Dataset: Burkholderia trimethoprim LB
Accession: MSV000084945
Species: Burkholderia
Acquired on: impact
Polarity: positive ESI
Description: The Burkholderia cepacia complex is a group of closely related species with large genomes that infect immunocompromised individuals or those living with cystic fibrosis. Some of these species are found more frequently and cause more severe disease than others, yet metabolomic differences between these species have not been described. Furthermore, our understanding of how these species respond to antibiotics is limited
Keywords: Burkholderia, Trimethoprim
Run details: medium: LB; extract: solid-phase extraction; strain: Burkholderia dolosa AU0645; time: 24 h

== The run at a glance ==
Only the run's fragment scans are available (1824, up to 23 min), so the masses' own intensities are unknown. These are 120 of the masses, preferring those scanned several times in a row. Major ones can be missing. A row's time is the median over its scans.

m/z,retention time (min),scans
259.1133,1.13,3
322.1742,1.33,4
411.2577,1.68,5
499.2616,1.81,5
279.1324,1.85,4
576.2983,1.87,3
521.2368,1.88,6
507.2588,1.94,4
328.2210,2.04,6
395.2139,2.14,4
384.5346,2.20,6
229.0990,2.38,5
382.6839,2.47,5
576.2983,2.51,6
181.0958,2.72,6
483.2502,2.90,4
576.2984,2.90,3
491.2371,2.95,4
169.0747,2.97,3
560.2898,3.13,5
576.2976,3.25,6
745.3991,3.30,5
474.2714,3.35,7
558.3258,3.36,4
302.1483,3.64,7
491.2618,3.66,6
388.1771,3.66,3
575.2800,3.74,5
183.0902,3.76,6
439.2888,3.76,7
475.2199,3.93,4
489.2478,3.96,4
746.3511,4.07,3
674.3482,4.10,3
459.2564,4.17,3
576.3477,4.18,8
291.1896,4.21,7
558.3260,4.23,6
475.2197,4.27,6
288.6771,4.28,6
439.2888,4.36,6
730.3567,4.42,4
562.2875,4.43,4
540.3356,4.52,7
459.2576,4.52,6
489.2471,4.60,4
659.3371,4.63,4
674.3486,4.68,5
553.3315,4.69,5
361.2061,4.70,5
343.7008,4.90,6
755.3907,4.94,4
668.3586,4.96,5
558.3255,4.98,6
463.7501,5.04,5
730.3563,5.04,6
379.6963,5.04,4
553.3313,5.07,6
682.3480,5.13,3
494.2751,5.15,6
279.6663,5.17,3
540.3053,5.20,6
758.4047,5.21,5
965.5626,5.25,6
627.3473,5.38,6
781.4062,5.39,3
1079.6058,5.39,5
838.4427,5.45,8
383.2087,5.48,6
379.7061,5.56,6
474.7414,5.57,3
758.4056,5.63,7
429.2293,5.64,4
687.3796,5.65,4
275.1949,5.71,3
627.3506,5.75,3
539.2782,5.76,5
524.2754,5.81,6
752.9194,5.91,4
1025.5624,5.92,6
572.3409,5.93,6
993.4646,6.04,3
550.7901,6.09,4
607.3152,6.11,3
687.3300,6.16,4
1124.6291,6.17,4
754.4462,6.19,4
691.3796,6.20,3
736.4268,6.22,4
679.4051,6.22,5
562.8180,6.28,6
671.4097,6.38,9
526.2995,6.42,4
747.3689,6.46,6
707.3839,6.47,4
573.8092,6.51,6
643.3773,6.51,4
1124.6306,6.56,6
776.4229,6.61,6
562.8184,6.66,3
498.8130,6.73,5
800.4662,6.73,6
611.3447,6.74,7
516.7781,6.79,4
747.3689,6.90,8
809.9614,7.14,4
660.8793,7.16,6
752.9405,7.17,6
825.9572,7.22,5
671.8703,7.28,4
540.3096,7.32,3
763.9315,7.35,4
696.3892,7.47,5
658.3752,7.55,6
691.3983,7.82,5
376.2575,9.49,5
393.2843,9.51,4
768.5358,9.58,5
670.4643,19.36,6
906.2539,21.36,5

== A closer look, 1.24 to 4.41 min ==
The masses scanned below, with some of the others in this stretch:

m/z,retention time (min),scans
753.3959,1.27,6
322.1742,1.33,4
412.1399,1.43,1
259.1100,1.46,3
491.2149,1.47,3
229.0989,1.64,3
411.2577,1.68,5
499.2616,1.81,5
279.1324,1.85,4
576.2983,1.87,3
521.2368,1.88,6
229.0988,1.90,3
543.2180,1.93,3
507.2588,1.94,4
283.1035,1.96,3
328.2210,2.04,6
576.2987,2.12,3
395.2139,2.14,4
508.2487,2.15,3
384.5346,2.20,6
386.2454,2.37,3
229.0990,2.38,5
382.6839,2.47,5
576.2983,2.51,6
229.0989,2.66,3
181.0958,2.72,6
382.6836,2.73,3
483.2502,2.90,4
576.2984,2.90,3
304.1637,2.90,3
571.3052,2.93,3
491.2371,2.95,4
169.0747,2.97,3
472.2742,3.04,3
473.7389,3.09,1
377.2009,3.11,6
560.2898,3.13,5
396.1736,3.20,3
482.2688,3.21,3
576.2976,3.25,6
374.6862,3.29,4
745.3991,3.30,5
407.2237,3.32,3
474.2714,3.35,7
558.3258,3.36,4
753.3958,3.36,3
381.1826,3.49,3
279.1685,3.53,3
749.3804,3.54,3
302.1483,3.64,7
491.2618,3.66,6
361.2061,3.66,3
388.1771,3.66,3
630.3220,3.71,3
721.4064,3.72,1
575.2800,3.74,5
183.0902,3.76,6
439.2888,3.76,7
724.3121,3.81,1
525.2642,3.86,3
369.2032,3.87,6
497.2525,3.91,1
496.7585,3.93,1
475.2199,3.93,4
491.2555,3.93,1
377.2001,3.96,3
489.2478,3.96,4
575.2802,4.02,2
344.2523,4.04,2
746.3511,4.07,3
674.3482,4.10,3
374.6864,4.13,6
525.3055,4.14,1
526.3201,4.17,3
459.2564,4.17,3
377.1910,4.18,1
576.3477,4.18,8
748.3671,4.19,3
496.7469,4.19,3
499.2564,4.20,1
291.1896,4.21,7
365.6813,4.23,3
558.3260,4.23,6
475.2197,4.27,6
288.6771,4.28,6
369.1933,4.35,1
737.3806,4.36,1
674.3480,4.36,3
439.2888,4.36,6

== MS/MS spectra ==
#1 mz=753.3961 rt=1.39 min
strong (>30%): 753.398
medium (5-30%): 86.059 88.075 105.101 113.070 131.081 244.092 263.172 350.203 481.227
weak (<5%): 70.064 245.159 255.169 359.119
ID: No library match. Formula: undetermined. Fragments with one fitting formula: 131.081 C5H11N2O2+, 113.070 C5H9N2O+, 105.101 C4H13N2O+, 88.075 C4H10NO+, 86.059 C4H8NO+, 70.064 C4H8N+.

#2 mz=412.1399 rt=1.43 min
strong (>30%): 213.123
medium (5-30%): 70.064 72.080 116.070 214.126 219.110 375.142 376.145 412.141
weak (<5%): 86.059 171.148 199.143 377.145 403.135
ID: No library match. Formula: undetermined. Fragments with one fitting formula: 116.070 C5H10NO2+, 72.080 C4H10N+, 70.064 C4H8N+.

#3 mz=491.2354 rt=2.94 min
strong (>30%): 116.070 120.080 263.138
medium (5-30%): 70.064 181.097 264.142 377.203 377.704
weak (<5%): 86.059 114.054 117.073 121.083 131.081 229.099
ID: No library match. Ranked ion formulas (unconfirmed): C25H35N2O8+, score 0.36. Fragments with one fitting formula: 116.070 C5H10NO2+, 70.064 C4H8N+.

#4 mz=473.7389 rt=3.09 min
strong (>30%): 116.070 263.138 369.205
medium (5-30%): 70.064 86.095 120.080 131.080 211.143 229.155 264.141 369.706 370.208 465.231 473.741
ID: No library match. Formula: undetermined. Fragments with one fitting formula: 131.080 C5H11N2O2+, 116.070 C5H10NO2+, 86.095 C5H12N+, 70.064 C4H8N+.

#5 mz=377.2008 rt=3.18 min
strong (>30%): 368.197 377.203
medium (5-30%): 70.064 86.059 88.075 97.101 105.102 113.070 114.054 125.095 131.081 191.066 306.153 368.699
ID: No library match. Formula: undetermined. Fragments with one fitting formula: 131.081 C5H11N2O2+, 114.054 C5H8NO2+, 113.070 C5H9N2O+, 105.102 C4H13N2O+, 97.101 C7H13+, 88.075 C4H10NO+, 86.059 C4H8NO+, 70.064 C4H8N+.

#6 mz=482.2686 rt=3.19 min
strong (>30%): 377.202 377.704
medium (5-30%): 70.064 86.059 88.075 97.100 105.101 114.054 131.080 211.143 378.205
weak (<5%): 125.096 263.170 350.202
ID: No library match. Formula: undetermined. Fragments with one fitting formula: 131.080 C5H11N2O2+, 114.054 C5H8NO2+, 105.101 C4H13N2O+, 97.100 C7H13+, 88.075 C4H10NO+, 86.059 C4H8NO+, 70.064 C4H8N+.

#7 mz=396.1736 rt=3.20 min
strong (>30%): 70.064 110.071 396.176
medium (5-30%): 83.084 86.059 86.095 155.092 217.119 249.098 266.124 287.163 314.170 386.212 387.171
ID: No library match. Formula: undetermined. Fragments with one fitting formula: 155.092 C6H11N4O+, 110.071 C5H8N3+, 86.095 C5H12N+, 86.059 C4H8NO+, 83.084 C6H11+, 70.064 C4H8N+.

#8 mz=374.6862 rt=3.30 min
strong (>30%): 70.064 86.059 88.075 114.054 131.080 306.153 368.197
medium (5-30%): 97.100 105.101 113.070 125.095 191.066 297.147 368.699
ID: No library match. Formula: undetermined. Fragments with one fitting formula: 131.080 C5H11N2O2+, 114.054 C5H8NO2+, 113.070 C5H9N2O+, 105.101 C4H13N2O+, 97.100 C7H13+, 88.075 C4H10NO+, 86.059 C4H8NO+, 70.064 C4H8N+.

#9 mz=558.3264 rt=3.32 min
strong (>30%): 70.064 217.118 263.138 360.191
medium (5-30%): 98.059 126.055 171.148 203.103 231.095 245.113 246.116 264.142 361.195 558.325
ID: [M+H]+ of C29H43N5O6; probably CC(C)C(N)C(=O)NC(C(=O)N1CCCC1C(=O)N1CCCC1C(=O)NC(Cc1ccccc1)C(=O)O)C(C)C or a near isomer. Class: Polypeptides.
Peak assignments: m/z 70.064 C4H8N+; m/z 98.059 C5H8NO+; m/z 126.055 C6H8NO2+; m/z 171.148 C9H19N2O+; m/z 217.118 C9H17N2O4+; m/z 245.113 C10H17N2O5+; m/z 263.138 C14H19N2O3+; m/z 360.191 C19H26N3O4+; m/z 558.325 C29H44N5O6+ precursor

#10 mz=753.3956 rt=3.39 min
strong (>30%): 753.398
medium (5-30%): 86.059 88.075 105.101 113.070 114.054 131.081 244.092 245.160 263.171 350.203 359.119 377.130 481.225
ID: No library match. Ranked ion formulas (unconfirmed): C34H61N2O16+, score 0.11. Fragments with one fitting formula: 131.081 C5H11N2O2+, 114.054 C5H8NO2+, 113.070 C5H9N2O+, 105.101 C4H13N2O+, 88.075 C4H10NO+, 86.059 C4H8NO+.

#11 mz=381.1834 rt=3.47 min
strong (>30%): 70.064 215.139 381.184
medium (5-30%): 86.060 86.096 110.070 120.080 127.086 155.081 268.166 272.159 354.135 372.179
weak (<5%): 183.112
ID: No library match. Formula: undetermined. Fragments with one fitting formula: 110.070 C5H8N3+, 86.096 C5H12N+, 86.060 C4H8NO+, 70.064 C4H8N+.

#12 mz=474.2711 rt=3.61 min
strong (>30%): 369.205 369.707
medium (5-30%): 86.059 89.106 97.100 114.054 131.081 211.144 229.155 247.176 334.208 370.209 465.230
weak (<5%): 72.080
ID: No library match. Formula: undetermined. Fragments with one fitting formula: 131.081 C5H11N2O2+, 114.054 C5H8NO2+, 97.100 C7H13+, 89.106 C4H13N2+, 86.059 C4H8NO+.

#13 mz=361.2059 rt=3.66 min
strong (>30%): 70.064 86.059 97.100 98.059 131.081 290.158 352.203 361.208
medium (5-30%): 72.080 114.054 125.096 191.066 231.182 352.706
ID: Best ion formula, uncertain: C15H29N4O6+. This spectrum alone may not be enough to confirm it.
Peak assignments: m/z 70.064 C4H8N+; m/z 72.080 C4H10N+; m/z 86.059 C4H8NO+; m/z 97.100 C7H13+; m/z 98.059 C5H8NO+; m/z 114.054 C5H8NO2+; m/z 125.096 C8H13O+; m/z 131.081 C5H11N2O2+; m/z 191.066 C6H11N2O5+; m/z 290.158 C13H24NO6+ (C2H5N3 lost); m/z 361.208 C15H29N4O6+ precursor

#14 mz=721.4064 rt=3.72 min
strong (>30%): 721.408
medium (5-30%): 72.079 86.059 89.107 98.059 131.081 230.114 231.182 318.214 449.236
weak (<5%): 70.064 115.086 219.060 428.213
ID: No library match. Formula: undetermined. Fragments with one fitting formula: 131.081 C5H11N2O2+, 115.086 C5H11N2O+, 89.107 C4H13N2+, 86.059 C4H8NO+, 70.064 C4H8N+.

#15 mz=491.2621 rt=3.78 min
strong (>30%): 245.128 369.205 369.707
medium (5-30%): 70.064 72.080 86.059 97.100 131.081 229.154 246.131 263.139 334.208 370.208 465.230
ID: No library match. Formula: undetermined. Fragments with one fitting formula: 131.081 C5H11N2O2+, 97.100 C7H13+, 86.059 C4H8NO+, 72.080 C4H10N+, 70.064 C4H8N+.

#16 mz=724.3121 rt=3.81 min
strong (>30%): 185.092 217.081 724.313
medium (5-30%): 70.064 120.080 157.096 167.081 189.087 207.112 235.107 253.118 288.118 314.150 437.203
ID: Ion C31H46N7O13+, likely [M+H]+ of C31H45N7O13; structure open.
Peak assignments: m/z 70.064 C4H8N+; m/z 157.096 C7H13N2O2+; m/z 167.081 C8H11N2O2+; m/z 185.092 C8H13N2O3+; m/z 189.087 C8H9N6+; m/z 207.112 C11H15N2O2+; m/z 235.107 C12H15N2O3+; m/z 724.313 C31H46N7O13+ precursor

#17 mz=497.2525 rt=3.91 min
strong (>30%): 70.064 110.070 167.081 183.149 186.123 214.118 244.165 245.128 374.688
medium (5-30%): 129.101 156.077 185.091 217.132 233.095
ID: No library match. Formula: undetermined. Fragments with one fitting formula: 110.070 C5H8N3+, 70.064 C4H8N+.

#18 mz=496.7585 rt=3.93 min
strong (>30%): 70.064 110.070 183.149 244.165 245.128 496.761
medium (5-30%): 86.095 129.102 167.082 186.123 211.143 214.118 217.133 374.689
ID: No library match. Formula: undetermined. Fragments with one fitting formula: 110.070 C5H8N3+, 86.095 C5H12N+, 70.064 C4H8N+.

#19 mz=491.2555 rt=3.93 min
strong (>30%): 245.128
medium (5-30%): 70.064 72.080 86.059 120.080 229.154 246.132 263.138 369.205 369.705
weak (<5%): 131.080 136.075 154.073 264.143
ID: Best ion formula, uncertain: C28H33N4O4+. The selected precursor is its M+2 isotope peak.

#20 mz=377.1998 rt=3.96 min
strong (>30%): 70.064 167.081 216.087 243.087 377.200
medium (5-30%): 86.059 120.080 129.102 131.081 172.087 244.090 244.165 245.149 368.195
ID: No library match. Formula: undetermined. Fragments with one fitting formula: 86.059 C4H8NO+, 70.064 C4H8N+.

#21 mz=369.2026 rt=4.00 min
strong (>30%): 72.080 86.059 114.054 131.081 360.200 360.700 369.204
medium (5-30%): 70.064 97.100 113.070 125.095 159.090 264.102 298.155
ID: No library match. Formula: undetermined. Fragments with one fitting formula: 159.090 C10H11N2+, 131.081 C5H11N2O2+, 114.054 C5H8NO2+, 113.070 C5H9N2O+, 97.100 C7H13+, 86.059 C4H8NO+, 72.080 C4H10N+.

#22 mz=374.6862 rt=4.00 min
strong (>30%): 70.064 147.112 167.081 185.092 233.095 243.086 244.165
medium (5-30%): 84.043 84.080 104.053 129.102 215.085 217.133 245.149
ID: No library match. Formula: undetermined. Fragments with one fitting formula: 147.112 C6H15N2O2+, 84.080 C5H10N+, 84.043 C4H6NO+, 70.064 C4H8N+.

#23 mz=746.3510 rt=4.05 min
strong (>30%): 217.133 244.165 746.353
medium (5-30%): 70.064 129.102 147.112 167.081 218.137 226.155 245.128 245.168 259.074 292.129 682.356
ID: Ion C35H52N7O9S+, likely [M+H]+ of C35H51N7O9S; structure open. Class: Polypeptides.
Ranked candidates for C35H51N7O9S [M+H]+: CS(=O)CCC(NC(=O)C1CCC(=O)N1)C(=O)N1CCCC1C(=O)NC(Cc1ccccc1)C(=O)N1CCCC1C(=O)NC(CCCCN)C(=O)O (in silico): 0.20; not listed: 0.80
Peak assignments: m/z 70.064 C4H8N+; m/z 129.102 C6H13N2O+; m/z 147.112 C6H15N2O2+; m/z 167.081 C8H11N2O2+; m/z 217.133 C13H17N2O+; m/z 226.155 C11H20N3O2+; m/z 244.165 C11H22N3O3+; m/z 245.128 C14H17N2O2+; m/z 746.353 C35H52N7O9S+ precursor

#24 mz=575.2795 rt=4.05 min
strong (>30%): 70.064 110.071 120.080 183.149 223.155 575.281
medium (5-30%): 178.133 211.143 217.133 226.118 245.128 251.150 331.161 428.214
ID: [M+H]+ of C27H38N6O8; probably NC(=O)CCC(NC(=O)C1CCCN1C(=O)C1CCCN1C(=O)C(N)Cc1ccccc1)C(=O)NC(CO)C(=O)O or a near isomer. Class: Polypeptides.
Peak assignments: m/z 70.064 C4H8N+; m/z 110.071 C5H8N3+; m/z 178.133 C10H16N3+; m/z 183.149 C10H19N2O+; m/z 211.143 C11H19N2O2+; m/z 217.133 C13H17N2O+; m/z 223.155 C11H19N4O+; m/z 226.118 C10H16N3O3+; m/z 245.128 C14H17N2O2+; m/z 251.150 C12H19N4O2+; m/z 575.281 C27H39N6O8+ precursor

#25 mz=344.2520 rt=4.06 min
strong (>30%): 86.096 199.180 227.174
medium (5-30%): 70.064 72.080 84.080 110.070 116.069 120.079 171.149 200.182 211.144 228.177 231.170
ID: Tentatively Leu-Ile-Val, CCC(C)C(NC(=O)C(N)CC(C)C)C(=O)NC(C(=O)O)C(C)C or a related isomer (C17H33N3O4, [M+H]+).
Peak assignments: m/z 70.064 C4H8N+; m/z 72.080 C4H10N+; m/z 84.080 C5H10N+; m/z 86.096 C5H12N+; m/z 110.070 C5H8N3+; m/z 116.069 C5H10NO2+; m/z 199.180 C11H23N2O+; m/z 211.144 C11H19N2O2+; m/z 227.174 C12H23N2O2+; m/z 231.170 C11H23N2O3+

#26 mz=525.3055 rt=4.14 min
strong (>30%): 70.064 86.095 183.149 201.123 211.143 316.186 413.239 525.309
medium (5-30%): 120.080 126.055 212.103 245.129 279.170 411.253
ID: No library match. Formula: undetermined. Fragments with one fitting formula: 126.055 C6H8NO2+, 86.095 C5H12N+, 70.064 C4H8N+.

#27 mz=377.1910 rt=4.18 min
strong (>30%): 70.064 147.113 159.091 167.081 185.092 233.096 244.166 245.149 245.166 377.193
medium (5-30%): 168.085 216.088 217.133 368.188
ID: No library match. Formula: undetermined. Precursor loses C5H8O4 to 245.149. Fragments with one fitting formula: 159.091 C10H11N2+, 70.064 C4H8N+.

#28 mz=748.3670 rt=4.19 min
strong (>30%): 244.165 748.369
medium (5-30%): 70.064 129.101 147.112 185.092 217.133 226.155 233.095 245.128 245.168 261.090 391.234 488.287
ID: [M+H]+ of C35H53N7O9S; probably CSCCC(NC(=O)C(N)CCC(=O)O)C(=O)N1CCCC1C(=O)NC(Cc1ccccc1)C(=O)N1CCCC1C(=O)NC(CCCCN)C(=O)O or a near isomer. Class: Polypeptides.
Peak assignments: m/z 70.064 C4H8N+; m/z 129.101 C6H13N2O+; m/z 147.112 C6H15N2O2+; m/z 185.092 C8H13N2O3+; m/z 217.133 C13H17N2O+; m/z 244.165 C11H22N3O3+; m/z 245.128 C14H17N2O2+

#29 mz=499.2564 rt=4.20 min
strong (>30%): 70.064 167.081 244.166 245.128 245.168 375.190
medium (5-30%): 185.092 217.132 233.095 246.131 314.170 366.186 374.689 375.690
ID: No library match. Formula: undetermined. Fragments with one fitting formula: 70.064 C4H8N+.

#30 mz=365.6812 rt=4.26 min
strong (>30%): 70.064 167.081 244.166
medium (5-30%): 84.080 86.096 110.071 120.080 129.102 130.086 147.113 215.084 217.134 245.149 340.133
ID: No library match. Formula: undetermined. Fragments with one fitting formula: 130.086 C6H12NO2+, 86.096 C5H12N+, 84.080 C5H10N+, 70.064 C4H8N+.

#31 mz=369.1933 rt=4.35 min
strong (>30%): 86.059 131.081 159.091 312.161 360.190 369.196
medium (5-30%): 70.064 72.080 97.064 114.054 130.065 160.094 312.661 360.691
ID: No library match. Formula: undetermined. Fragments with one fitting formula: 159.091 C10H11N2+, 131.081 C5H11N2O2+, 130.065 C9H8N+, 114.054 C5H8NO2+, 86.059 C4H8NO+, 72.080 C4H10N+, 70.064 C4H8N+.

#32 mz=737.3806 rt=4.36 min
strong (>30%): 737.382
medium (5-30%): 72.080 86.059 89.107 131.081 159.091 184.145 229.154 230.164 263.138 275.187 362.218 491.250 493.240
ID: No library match. Formula: undetermined. Fragments with one fitting formula: 159.091 C10H11N2+, 131.081 C5H11N2O2+, 89.107 C4H13N2+, 86.059 C4H8NO+, 72.080 C4H10N+.

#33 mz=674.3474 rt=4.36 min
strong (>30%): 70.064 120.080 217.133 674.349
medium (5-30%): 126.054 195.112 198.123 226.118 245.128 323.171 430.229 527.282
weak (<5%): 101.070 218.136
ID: [M+H]+ of C32H47N7O9; probably CC(C)C(NC(=O)C(CO)NC(=O)C(CCC(N)=O)NC(=O)C1CCCN1C(=O)C1CCCN1C(=O)C(N)Cc1ccccc1)C(=O)O or a near isomer. Class: Polypeptides.
Peak assignments: m/z 70.064 C4H8N+; m/z 101.070 C4H9N2O+; m/z 126.054 C6H8NO2+; m/z 195.112 C10H15N2O2+; m/z 198.123 C9H16N3O2+; m/z 217.133 C13H17N2O+; m/z 226.118 C10H16N3O3+; m/z 245.128 C14H17N2O2+; m/z 323.171 C15H23N4O4+; m/z 674.349 C32H48N7O9+ precursor

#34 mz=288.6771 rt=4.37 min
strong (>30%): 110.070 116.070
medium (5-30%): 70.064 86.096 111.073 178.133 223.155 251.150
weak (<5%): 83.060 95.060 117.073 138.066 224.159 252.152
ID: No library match. Formula: undetermined. Fragments with one fitting formula: 86.096 C5H12N+, 70.064 C4H8N+.

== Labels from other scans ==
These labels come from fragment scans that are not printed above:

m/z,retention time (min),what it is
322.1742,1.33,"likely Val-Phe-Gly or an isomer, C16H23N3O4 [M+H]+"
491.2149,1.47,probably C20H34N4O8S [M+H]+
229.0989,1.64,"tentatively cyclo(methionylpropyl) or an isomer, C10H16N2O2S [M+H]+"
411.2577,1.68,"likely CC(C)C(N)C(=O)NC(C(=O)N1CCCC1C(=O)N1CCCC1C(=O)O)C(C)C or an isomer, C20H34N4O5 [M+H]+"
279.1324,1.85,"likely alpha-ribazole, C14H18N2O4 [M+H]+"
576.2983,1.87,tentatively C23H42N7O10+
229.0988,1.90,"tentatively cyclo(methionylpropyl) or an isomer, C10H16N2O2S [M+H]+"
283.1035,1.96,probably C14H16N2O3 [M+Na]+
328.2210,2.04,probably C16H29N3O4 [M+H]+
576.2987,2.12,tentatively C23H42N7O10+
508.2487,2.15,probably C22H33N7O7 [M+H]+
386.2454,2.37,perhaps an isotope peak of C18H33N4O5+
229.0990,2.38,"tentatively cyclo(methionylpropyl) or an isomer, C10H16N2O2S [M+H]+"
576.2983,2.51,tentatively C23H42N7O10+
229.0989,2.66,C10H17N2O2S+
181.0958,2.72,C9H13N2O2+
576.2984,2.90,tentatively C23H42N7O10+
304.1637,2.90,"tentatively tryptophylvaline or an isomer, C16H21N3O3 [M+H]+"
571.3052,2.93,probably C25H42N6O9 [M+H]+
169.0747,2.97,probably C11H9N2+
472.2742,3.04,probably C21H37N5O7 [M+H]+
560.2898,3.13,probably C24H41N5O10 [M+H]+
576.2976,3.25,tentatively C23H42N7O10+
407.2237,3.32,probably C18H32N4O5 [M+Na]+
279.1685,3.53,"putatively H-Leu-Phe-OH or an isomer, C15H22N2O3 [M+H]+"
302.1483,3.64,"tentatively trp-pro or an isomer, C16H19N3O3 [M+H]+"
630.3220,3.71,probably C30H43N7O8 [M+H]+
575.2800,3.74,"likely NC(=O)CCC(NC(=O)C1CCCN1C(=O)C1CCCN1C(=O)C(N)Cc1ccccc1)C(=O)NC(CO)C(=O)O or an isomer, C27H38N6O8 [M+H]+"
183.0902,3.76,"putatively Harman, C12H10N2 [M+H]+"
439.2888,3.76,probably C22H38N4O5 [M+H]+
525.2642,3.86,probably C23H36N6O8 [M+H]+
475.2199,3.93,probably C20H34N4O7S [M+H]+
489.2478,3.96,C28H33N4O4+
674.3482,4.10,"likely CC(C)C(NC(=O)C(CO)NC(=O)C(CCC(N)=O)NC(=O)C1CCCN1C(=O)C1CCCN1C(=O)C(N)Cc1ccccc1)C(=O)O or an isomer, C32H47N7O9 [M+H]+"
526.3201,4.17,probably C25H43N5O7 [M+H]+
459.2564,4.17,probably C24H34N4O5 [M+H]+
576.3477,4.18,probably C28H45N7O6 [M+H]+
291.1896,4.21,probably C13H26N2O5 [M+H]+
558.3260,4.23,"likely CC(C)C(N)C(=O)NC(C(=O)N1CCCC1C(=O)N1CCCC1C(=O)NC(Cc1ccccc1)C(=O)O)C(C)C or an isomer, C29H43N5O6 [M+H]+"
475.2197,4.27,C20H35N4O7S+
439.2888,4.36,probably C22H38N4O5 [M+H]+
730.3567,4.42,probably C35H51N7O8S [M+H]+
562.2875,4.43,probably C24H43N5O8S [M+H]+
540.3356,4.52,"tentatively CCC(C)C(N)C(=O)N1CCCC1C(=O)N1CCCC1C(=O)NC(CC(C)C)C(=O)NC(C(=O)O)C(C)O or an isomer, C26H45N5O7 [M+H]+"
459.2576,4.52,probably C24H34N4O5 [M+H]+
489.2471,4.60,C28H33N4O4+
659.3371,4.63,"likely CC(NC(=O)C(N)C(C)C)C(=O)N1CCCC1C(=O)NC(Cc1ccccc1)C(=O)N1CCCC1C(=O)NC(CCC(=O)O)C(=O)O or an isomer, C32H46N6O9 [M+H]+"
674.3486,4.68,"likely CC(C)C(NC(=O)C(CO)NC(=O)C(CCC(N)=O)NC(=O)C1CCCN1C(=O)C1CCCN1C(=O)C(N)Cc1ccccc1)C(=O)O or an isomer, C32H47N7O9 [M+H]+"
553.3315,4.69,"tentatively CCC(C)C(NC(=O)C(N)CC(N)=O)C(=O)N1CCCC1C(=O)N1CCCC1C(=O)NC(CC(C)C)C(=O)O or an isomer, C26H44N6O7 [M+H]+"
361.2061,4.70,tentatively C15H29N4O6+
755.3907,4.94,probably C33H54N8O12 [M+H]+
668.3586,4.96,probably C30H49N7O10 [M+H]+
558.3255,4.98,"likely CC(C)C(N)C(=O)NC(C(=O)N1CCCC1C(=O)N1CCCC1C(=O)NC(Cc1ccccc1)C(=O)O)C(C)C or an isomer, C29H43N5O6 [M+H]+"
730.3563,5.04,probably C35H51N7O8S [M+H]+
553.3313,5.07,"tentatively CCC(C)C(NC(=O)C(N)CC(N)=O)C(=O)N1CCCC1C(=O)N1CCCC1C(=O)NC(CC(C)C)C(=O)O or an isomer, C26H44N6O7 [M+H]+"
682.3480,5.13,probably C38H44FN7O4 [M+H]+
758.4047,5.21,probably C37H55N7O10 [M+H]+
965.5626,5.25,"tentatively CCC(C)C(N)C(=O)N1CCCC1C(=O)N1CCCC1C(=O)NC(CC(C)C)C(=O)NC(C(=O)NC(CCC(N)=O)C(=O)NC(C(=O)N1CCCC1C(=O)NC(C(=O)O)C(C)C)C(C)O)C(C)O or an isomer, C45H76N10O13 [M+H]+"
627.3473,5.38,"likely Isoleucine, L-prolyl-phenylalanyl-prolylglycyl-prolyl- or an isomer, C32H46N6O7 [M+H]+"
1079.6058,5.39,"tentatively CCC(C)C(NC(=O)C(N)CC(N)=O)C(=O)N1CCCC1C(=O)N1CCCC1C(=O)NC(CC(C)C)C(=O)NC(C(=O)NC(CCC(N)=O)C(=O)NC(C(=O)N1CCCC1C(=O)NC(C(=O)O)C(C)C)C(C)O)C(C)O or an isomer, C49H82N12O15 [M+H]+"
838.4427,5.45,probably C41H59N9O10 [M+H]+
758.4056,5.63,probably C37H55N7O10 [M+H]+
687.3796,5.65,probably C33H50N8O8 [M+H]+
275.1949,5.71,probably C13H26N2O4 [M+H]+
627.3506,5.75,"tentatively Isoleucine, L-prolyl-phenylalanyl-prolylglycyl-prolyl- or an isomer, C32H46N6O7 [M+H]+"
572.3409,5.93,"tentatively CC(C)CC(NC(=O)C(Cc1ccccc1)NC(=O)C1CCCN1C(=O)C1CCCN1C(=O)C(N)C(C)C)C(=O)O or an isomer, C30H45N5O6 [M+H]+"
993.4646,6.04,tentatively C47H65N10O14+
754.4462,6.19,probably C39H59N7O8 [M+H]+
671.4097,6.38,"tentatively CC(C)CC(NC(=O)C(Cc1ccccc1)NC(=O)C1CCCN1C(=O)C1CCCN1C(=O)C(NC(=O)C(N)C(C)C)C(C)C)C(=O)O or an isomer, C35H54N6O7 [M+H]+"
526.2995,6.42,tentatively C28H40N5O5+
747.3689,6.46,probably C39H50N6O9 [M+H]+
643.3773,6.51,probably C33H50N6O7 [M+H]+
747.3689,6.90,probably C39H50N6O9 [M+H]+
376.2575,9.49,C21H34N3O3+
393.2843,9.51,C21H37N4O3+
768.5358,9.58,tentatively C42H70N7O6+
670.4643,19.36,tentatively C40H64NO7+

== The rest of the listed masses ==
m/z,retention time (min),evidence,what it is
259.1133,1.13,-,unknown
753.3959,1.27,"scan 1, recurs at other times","unknown (perhaps background, or a peak's tail)"
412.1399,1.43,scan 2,unknown
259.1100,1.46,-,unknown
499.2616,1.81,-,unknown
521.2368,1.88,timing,probably [2M+H]+ of the molecule that gives 283.1035 (C14H16N2O3)
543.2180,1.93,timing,probably [2M+Na]+ of the molecule that gives 283.1035 (C14H16N2O3)
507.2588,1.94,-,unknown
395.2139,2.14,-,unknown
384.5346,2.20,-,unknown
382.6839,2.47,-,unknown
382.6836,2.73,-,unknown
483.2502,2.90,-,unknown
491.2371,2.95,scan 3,unknown
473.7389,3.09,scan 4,unknown
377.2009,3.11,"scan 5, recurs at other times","unknown (perhaps background, or a peak's tail)"
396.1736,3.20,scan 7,unknown
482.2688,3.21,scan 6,unknown
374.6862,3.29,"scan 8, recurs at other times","unknown (perhaps background, or a peak's tail)"
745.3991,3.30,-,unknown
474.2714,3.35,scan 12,unknown
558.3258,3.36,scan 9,"likely CC(C)C(N)C(=O)NC(C(=O)N1CCCC1C(=O)N1CCCC1C(=O)NC(Cc1ccccc1)C(=O)O)C(C)C or an isomer, C29H43N5O6 [M+H]+"
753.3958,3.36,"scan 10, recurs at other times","unknown (perhaps background, or a peak's tail)"
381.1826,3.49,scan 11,unknown
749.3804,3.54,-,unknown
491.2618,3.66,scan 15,unknown
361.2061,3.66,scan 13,tentatively C15H29N4O6+
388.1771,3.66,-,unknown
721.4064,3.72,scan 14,unknown
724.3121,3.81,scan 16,probably C31H45N7O13 [M+H]+
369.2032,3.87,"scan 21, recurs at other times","unknown (perhaps background, or a peak's tail)"
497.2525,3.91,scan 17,unknown
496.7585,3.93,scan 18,unknown
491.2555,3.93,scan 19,perhaps an isotope peak of C28H33N4O4+
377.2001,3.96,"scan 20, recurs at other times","unknown (perhaps background, or a peak's tail)"
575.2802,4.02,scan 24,"likely NC(=O)CCC(NC(=O)C1CCCN1C(=O)C1CCCN1C(=O)C(N)Cc1ccccc1)C(=O)NC(CO)C(=O)O or an isomer, C27H38N6O8 [M+H]+"
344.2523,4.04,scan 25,"tentatively Leu-Ile-Val or an isomer, C17H33N3O4 [M+H]+"
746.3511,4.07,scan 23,probably C35H51N7O9S [M+H]+
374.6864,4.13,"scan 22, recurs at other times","unknown (perhaps background, or a peak's tail)"
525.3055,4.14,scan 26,unknown
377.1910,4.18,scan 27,unknown
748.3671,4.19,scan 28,"likely CSCCC(NC(=O)C(N)CCC(=O)O)C(=O)N1CCCC1C(=O)NC(Cc1ccccc1)C(=O)N1CCCC1C(=O)NC(CCCCN)C(=O)O or an isomer, C35H53N7O9S [M+H]+"
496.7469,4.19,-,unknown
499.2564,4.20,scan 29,unknown
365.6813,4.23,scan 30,unknown
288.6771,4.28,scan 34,unknown
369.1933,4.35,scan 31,unknown
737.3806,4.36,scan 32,unknown
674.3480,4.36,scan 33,"likely CC(C)C(NC(=O)C(CO)NC(=O)C(CCC(N)=O)NC(=O)C1CCCN1C(=O)C1CCCN1C(=O)C(N)Cc1ccccc1)C(=O)O or an isomer, C32H47N7O9 [M+H]+"
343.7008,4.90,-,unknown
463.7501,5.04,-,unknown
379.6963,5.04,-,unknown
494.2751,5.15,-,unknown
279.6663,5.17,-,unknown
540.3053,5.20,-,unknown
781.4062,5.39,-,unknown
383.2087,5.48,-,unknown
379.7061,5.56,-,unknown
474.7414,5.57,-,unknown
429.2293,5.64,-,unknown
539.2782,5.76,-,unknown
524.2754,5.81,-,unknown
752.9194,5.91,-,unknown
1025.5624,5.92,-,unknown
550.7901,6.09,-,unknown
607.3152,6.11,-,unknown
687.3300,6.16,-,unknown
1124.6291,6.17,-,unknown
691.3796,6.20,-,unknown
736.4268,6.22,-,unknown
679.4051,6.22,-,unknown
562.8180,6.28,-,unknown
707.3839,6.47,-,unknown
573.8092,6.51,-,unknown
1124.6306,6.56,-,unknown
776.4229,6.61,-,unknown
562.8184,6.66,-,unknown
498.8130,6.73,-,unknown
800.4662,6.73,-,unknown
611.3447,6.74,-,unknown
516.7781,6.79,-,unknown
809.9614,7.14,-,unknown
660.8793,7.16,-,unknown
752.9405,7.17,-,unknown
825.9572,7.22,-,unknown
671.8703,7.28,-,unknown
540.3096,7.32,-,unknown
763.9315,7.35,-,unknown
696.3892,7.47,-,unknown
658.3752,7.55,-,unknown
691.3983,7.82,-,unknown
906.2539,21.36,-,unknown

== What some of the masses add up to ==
- At 1.96 min, 3 masses probably come from one molecule, C14H16N2O3: 283.1035 [M+Na]+, 521.2368 [2M+H]+ and 543.2180 [2M+Na]+.